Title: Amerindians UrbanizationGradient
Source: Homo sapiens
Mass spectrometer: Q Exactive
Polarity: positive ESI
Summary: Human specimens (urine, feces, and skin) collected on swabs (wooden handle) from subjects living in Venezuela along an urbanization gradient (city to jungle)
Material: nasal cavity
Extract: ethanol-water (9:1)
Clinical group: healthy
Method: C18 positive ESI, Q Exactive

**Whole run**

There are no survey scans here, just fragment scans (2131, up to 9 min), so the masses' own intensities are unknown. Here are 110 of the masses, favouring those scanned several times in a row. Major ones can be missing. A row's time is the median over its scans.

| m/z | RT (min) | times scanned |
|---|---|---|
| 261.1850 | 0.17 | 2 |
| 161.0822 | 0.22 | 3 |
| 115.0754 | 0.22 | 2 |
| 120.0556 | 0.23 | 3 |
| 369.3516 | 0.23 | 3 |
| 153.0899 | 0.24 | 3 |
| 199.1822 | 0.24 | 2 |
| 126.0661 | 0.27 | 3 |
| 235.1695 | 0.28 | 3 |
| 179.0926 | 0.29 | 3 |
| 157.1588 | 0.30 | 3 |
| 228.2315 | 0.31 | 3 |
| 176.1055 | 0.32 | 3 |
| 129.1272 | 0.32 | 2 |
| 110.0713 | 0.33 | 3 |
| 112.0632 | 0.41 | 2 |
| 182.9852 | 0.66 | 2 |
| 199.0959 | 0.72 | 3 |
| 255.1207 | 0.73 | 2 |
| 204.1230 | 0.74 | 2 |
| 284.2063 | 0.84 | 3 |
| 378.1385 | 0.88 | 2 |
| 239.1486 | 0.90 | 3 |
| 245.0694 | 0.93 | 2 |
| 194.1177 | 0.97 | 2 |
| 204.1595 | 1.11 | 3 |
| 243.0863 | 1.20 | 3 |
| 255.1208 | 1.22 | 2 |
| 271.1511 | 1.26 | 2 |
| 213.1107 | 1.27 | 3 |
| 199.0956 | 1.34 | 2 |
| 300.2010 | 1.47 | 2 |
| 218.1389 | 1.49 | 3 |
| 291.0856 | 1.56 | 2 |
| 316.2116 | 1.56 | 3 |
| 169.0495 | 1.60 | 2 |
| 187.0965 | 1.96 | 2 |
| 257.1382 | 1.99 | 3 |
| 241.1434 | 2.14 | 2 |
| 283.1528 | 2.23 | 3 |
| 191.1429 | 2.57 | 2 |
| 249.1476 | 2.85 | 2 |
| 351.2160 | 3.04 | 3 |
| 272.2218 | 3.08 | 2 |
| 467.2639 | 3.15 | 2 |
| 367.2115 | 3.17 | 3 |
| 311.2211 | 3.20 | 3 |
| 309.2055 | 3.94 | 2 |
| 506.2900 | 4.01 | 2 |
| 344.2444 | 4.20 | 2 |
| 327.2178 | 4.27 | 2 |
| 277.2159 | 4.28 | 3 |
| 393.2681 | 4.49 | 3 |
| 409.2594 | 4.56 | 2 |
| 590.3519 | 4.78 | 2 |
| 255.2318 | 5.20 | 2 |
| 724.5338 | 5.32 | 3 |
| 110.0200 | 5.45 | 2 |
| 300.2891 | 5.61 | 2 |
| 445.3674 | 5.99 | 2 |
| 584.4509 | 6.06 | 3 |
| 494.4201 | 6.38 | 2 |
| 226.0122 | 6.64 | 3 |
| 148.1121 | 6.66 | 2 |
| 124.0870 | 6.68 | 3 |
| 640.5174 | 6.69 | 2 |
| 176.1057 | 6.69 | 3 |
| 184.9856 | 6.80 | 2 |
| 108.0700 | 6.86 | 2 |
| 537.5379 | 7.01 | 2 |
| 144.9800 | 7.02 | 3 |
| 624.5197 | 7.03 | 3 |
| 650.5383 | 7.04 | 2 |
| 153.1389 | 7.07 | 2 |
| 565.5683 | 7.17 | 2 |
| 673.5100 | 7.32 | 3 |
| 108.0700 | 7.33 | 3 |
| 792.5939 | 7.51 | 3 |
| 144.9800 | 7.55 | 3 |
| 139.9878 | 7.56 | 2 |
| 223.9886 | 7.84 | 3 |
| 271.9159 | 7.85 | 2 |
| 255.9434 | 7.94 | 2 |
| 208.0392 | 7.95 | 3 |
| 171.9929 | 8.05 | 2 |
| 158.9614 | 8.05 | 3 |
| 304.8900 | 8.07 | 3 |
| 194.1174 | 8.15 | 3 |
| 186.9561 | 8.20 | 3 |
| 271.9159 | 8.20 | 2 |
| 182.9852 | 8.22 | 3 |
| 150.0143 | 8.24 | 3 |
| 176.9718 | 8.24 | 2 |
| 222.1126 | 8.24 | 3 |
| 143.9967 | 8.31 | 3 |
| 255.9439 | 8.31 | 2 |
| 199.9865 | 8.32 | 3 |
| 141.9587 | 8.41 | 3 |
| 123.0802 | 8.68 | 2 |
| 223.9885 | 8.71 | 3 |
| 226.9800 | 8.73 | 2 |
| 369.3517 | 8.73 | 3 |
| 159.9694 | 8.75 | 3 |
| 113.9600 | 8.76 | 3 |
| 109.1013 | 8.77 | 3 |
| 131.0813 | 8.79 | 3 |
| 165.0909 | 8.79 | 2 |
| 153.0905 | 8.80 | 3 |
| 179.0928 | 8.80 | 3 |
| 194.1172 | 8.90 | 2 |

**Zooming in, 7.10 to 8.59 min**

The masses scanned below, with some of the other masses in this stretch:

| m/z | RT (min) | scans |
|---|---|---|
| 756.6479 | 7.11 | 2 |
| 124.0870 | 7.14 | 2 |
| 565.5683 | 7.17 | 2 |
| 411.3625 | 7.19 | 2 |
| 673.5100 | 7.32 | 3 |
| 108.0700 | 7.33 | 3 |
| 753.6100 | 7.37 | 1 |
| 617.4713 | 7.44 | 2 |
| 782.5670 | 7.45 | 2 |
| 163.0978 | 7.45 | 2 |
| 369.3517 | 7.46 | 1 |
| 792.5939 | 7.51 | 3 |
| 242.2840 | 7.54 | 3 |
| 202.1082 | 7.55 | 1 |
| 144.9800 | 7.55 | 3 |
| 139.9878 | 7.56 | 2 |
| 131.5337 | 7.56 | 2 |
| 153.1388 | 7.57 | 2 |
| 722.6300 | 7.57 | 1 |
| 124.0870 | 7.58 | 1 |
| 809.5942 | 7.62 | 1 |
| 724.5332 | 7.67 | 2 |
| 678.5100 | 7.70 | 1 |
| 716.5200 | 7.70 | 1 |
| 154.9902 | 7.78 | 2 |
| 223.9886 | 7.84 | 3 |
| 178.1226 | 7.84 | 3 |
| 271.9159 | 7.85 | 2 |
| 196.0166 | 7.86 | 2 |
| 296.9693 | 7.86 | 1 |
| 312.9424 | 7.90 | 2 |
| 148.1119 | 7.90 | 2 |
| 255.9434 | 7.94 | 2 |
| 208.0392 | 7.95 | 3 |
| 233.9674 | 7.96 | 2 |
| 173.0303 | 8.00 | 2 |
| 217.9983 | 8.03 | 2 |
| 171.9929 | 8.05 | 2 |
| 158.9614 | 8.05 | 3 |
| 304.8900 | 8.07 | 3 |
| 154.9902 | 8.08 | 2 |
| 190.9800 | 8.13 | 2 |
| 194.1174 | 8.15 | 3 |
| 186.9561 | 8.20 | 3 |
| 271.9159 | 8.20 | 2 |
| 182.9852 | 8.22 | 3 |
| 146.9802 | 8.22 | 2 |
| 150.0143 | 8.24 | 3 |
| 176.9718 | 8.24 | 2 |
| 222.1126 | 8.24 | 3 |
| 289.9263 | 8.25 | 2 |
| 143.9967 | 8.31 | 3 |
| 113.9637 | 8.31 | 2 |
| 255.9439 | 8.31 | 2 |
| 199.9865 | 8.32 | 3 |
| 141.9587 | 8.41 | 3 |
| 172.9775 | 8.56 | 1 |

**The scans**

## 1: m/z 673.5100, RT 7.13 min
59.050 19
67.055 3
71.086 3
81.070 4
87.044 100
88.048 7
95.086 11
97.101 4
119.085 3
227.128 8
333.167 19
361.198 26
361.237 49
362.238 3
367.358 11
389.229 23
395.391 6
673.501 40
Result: By mass alone: 95.086 C7H11+, 87.044 C4H7O2+, 59.050 C3H7O+.

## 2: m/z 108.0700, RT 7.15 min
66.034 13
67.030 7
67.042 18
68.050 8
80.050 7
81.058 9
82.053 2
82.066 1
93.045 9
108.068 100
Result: By mass alone: 93.045 C5H5N2+, 80.050 C5H6N+, 68.050 C4H6N+, 67.030 C3H3N2+, 66.034 C4H4N+.

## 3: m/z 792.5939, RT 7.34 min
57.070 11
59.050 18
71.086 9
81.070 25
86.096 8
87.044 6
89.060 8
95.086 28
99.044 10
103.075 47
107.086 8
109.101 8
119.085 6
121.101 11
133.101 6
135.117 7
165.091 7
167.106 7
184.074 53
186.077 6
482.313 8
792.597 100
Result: ether phosphatidylcholine; PC O-38:6; C46H82NO7P; [M+H]+.
Peaks:
- 57.070: C4H9+
- 59.050: C3H7O+
- 71.086: C5H11+
- 81.070: C6H9+
- 86.096: C5H12N+
- 87.044: C4H7O2+
- 95.086: C7H11+
- 99.044: C5H7O2+
- 103.075: C5H11O2+
- 107.086: C8H11+
- 109.101: C8H13+
- 119.085: C9H11+
- 135.117: C10H15+
- 165.091: C10H13O2+
- 167.106: C10H15O2+
- 184.074: C5H15NO4P+
- 792.597: C46H83NO7P+ (precursor)

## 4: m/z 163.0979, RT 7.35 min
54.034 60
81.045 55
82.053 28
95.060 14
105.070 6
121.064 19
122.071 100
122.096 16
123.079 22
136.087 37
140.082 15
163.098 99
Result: Composition C8H11N4+; not identified further.
Peaks:
- 54.034: C3H4N+
- 81.045: C4H5N2+
- 95.060: C5H7N2+
- 121.064: C6H7N3+•
- 122.071: C6H8N3+
- 136.087: C7H10N3+
- 163.098: C8H11N4+ (precursor)

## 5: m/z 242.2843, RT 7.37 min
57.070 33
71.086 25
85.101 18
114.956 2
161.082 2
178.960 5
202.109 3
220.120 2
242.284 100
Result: Composition C16H36N+; not identified further.
Peaks:
- 57.070: C4H9+
- 71.086: C5H11+
- 85.101: C6H13+
- 242.284: C16H36N+ (precursor)

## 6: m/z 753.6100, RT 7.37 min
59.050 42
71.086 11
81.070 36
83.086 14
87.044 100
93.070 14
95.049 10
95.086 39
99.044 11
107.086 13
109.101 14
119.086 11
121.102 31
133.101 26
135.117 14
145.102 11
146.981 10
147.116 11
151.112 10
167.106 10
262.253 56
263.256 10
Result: Candidate ion formulas, none certain: C42H81N4O7+, score 0.10. By mass alone: 147.116 C11H15+, 145.102 C11H13+, 135.117 C10H15+, 119.086 C9H11+, 109.101 C8H13+, 107.086 C8H11+, 95.086 C7H11+, 93.070 C7H9+, 87.044 C4H7O2+, 83.086 C6H11+, 81.070 C6H9+, 71.086 C5H11+, 59.050 C3H7O+.

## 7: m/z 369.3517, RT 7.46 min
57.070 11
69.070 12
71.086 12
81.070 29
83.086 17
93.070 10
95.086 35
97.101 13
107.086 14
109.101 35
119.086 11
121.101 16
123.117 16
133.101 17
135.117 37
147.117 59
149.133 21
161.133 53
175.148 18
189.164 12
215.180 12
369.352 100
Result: Composition C27H45+; not identified further.
Peaks:
- 57.070: C4H9+
- 69.070: C5H9+
- 71.086: C5H11+
- 81.070: C6H9+
- 83.086: C6H11+
- 93.070: C7H9+
- 95.086: C7H11+
- 97.101: C7H13+
- 107.086: C8H11+
- 109.101: C8H13+
- 119.086: C9H11+
- 123.117: C9H15+
- 135.117: C10H15+
- 147.117: C11H15+
- 149.133: C11H17+
- 161.133: C12H17+
- 175.148: C13H19+
- 189.164: C14H21+
- 215.180: C16H23+
- 369.352: C27H45+ (precursor)

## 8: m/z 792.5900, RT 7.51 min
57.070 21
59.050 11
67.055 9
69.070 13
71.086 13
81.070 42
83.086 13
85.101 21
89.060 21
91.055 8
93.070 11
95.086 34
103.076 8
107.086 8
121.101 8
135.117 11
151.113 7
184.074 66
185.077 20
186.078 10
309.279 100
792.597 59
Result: Lipid: PC O-38:6 (C46H82NO7P, [M+H]+).
Peaks:
- 57.070: C4H9+
- 59.050: C3H7O+
- 67.055: C5H7+
- 69.070: C5H9+
- 71.086: C5H11+
- 81.070: C6H9+
- 83.086: C6H11+
- 85.101: C6H13+
- 91.055: C7H7+
- 93.070: C7H9+
- 95.086: C7H11+
- 103.076: C5H11O2+
- 107.086: C8H11+
- 135.117: C10H15+
- 151.113: C10H15O+
- 184.074: C5H15NO4P+
- 309.279: C20H37O2+
- 792.597: C46H83NO7P+ (precursor)

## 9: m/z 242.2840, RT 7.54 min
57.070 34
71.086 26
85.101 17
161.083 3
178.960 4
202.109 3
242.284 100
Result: Composition C16H36N+; not identified further.
Peaks:
- 57.070: C4H9+
- 71.086: C5H11+
- 85.101: C6H13+
- 242.284: C16H36N+ (precursor)

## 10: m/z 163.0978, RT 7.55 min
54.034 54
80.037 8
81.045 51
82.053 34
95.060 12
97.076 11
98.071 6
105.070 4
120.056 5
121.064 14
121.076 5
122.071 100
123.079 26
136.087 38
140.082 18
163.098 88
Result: Composition C8H11N4+; not identified further.
Peaks:
- 54.034: C3H4N+
- 81.045: C4H5N2+
- 95.060: C5H7N2+
- 97.076: C5H9N2+
- 98.071: C4H8N3+
- 120.056: C6H6N3+
- 121.064: C6H7N3+•
- 121.076: C7H9N2+
- 122.071: C6H8N3+
- 136.087: C7H10N3+
- 163.098: C8H11N4+ (precursor)

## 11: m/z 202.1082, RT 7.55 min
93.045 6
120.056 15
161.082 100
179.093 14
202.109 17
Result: Composition C10H12N5+; not identified further.
Peaks:
- 93.045: C5H5N2+
- 120.056: C6H6N3+
- 161.082: C8H9N4+
- 202.109: C10H12N5+ (precursor)

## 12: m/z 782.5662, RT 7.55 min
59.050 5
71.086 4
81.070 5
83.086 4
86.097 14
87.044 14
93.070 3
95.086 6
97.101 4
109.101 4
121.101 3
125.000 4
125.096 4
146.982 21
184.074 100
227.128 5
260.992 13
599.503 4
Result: Composition C42H82NNaO8P+; not identified further.
Peaks:
- 59.050: C3H7O+
- 81.070: C6H9+
- 83.086: C6H11+
- 86.097: C5H12N+
- 87.044: C4H7O2+
- 95.086: C7H11+
- 97.101: C7H13+
- 146.982: C2H5NaO4P+
- 227.128: C12H19O4+

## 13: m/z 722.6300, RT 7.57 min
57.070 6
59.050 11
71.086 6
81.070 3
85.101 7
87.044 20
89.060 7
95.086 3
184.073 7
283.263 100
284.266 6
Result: Candidate ion formulas, none certain: C44H84NO6+, score 0.82. If right, neutral C44H80O6, [M+NH4]+. If C44H84NO6+: fragments: 283.263 C18H35O2+, 87.044 C4H7O2+, 85.101 C6H13+, 71.086 C5H11+, 59.050 C3H7O+, 57.070 C4H9+.

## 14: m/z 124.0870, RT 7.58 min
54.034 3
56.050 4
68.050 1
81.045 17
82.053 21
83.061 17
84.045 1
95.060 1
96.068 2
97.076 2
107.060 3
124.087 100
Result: Composition C6H10N3+; not identified further.
Peaks:
- 54.034: C3H4N+
- 56.050: C3H6N+
- 68.050: C4H6N+
- 81.045: C4H5N2+
- 83.061: C4H7N2+
- 95.060: C5H7N2+
- 97.076: C5H9N2+
- 107.060: C6H7N2+
- 124.087: C6H10N3+ (precursor)

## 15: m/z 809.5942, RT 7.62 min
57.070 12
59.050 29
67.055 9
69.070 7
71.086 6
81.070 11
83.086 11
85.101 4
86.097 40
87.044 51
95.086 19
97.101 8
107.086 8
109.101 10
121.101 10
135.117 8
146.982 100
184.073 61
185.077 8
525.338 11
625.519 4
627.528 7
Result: By mass alone: 135.117 C10H15+, 109.101 C8H13+, 107.086 C8H11+, 97.101 C7H13+, 95.086 C7H11+, 87.044 C4H7O2+, 86.097 C5H12N+, 83.086 C6H11+, 81.070 C6H9+, 71.086 C5H11+, 69.070 C5H9+, 67.055 C5H7+, 59.050 C3H7O+, 57.070 C4H9+.

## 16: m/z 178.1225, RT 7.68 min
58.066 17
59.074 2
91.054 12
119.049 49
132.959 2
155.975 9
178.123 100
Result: Composition C11H16NO+; not identified further.
Chance of each structure for C11H16NO [M]+:
- 0.18 (3-formylphenyl)methyl-trimethylazanium, C[N+](C)(C)Cc1cccc(C=O)c1
- 0.18 (2-formylphenyl)methyl-trimethylazanium, C[N+](C)(C)Cc1ccccc1C=O
- 0.16 trimethyl(phenacyl)azanium, C[N+](C)(C)CC(=O)c1ccccc1
- 0.04 (4-formylphenyl)methyl-trimethylazanium, C[N+](C)(C)Cc1ccc(C=O)cc1
- 0.44 something else
Peaks:
- 58.066: C3H8N+
- 91.054: C7H7+
- 119.049: C8H7O+
- 178.123: C11H16NO+ (precursor)

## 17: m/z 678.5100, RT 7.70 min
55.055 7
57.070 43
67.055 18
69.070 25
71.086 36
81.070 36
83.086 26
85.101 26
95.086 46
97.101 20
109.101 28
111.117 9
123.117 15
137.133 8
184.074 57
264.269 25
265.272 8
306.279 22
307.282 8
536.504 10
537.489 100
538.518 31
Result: Composition C36H73NO8P+; not identified further.
Peaks:
- 55.055: C4H7+
- 57.070: C4H9+
- 67.055: C5H7+
- 69.070: C5H9+
- 71.086: C5H11+
- 81.070: C6H9+
- 83.086: C6H11+
- 85.101: C6H13+
- 95.086: C7H11+
- 97.101: C7H13+
- 109.101: C8H13+
- 111.117: C8H15+
- 123.117: C9H15+
- 137.133: C10H17+
- 184.074: C5H15NO4P+
- 264.269: C18H34N+
- 306.279: C20H36NO+
- 536.504: C34H66NO3+
- 537.489: C34H65O4+
- 538.518: C34H68NO3+

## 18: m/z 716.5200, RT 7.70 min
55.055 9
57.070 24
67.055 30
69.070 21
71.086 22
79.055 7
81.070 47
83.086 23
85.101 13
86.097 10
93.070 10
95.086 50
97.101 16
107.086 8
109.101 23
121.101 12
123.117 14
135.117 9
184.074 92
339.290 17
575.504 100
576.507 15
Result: Composition C39H75NO8P+; not identified further.
Peaks:
- 55.055: C4H7+
- 57.070: C4H9+
- 67.055: C5H7+
- 69.070: C5H9+
- 71.086: C5H11+
- 79.055: C6H7+
- 81.070: C6H9+
- 83.086: C6H11+
- 85.101: C6H13+
- 86.097: C5H12N+
- 93.070: C7H9+
- 95.086: C7H11+
- 97.101: C7H13+
- 107.086: C8H11+
- 109.101: C8H13+
- 123.117: C9H15+
- 135.117: C10H15+
- 184.074: C5H15NO4P+
- 339.290: C21H39O3+
- 575.504: C37H67O4+

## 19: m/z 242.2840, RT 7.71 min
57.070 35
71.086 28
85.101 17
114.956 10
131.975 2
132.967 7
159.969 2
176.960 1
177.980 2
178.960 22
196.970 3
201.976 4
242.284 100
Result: Composition C16H36N+; not identified further.
Peaks:
- 57.070: C4H9+
- 71.086: C5H11+
- 85.101: C6H13+
- 242.284: C16H36N+ (precursor)

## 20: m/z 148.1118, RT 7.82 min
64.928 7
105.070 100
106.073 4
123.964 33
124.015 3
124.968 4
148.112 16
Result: Composition C10H14N+; not identified further.
Peaks:
- 105.070: C8H9+
- 148.112: C10H14N+ (precursor)

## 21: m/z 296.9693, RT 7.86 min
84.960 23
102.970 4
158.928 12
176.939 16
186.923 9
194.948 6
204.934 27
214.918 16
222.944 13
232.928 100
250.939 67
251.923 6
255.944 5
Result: Reads as inorganic or metal-containing ion.

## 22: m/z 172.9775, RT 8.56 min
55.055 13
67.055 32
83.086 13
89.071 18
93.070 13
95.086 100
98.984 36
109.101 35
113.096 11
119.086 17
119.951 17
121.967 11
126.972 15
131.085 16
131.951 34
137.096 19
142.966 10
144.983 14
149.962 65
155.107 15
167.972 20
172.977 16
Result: Reads as inorganic or metal-containing ion. A better scan would help confirm this.

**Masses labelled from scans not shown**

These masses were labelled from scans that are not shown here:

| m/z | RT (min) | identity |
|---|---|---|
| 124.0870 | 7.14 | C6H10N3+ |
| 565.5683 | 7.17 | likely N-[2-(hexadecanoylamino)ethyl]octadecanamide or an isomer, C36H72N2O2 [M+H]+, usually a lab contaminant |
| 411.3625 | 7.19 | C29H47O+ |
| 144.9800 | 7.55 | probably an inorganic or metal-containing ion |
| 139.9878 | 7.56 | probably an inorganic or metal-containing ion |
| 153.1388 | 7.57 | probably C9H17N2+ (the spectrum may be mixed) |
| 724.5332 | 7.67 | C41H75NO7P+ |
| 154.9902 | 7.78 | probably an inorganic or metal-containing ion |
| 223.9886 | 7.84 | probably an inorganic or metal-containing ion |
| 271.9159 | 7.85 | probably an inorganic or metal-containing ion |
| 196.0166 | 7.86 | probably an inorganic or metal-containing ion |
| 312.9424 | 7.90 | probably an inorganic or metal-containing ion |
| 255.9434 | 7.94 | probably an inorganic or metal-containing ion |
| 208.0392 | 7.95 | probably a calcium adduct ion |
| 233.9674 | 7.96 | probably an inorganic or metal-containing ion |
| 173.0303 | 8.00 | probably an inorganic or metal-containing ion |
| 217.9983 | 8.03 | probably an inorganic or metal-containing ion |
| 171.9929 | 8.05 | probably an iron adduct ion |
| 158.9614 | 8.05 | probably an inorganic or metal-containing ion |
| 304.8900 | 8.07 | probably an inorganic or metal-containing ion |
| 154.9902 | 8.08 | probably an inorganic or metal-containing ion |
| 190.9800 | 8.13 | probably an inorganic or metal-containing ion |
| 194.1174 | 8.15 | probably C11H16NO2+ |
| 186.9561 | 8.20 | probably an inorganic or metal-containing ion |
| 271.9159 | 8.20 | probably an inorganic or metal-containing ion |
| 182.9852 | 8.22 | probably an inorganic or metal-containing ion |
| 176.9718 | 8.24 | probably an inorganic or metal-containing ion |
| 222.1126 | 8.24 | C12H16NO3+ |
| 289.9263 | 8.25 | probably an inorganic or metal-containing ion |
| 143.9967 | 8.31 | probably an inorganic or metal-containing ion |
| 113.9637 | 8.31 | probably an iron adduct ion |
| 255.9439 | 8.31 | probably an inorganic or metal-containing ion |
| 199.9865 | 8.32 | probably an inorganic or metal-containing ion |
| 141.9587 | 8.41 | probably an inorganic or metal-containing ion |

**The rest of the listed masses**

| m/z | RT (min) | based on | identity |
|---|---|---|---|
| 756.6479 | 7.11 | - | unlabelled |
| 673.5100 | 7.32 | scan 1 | unlabelled |
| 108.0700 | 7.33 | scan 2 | unlabelled |
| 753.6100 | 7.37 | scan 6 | unlabelled |
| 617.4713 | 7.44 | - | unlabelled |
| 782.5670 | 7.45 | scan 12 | C42H82NNaO8P+ |
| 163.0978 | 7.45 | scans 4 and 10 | C8H11N4+ |
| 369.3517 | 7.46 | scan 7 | C27H45+ |
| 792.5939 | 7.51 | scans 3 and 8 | PC O-38:6, C46H82NO7P [M+H]+ |
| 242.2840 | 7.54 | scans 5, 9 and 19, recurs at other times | C16H36N+ (perhaps background, or a peak's tail) |
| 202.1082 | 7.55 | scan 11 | C10H12N5+ |
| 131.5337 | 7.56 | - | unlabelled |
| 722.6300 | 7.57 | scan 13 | unlabelled |
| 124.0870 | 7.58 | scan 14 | C6H10N3+ |
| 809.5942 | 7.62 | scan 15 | unlabelled |
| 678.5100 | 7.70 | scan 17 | C36H73NO8P+ |
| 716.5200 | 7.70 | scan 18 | C39H75NO8P+ |
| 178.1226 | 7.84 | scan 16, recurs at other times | C11H16NO+ (perhaps background, or a peak's tail) |
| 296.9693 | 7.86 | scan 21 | probably an inorganic or metal-containing ion |
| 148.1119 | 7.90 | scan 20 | C10H14N+ |
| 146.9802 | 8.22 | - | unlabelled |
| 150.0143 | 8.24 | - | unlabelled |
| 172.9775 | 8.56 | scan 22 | probably an inorganic or metal-containing ion |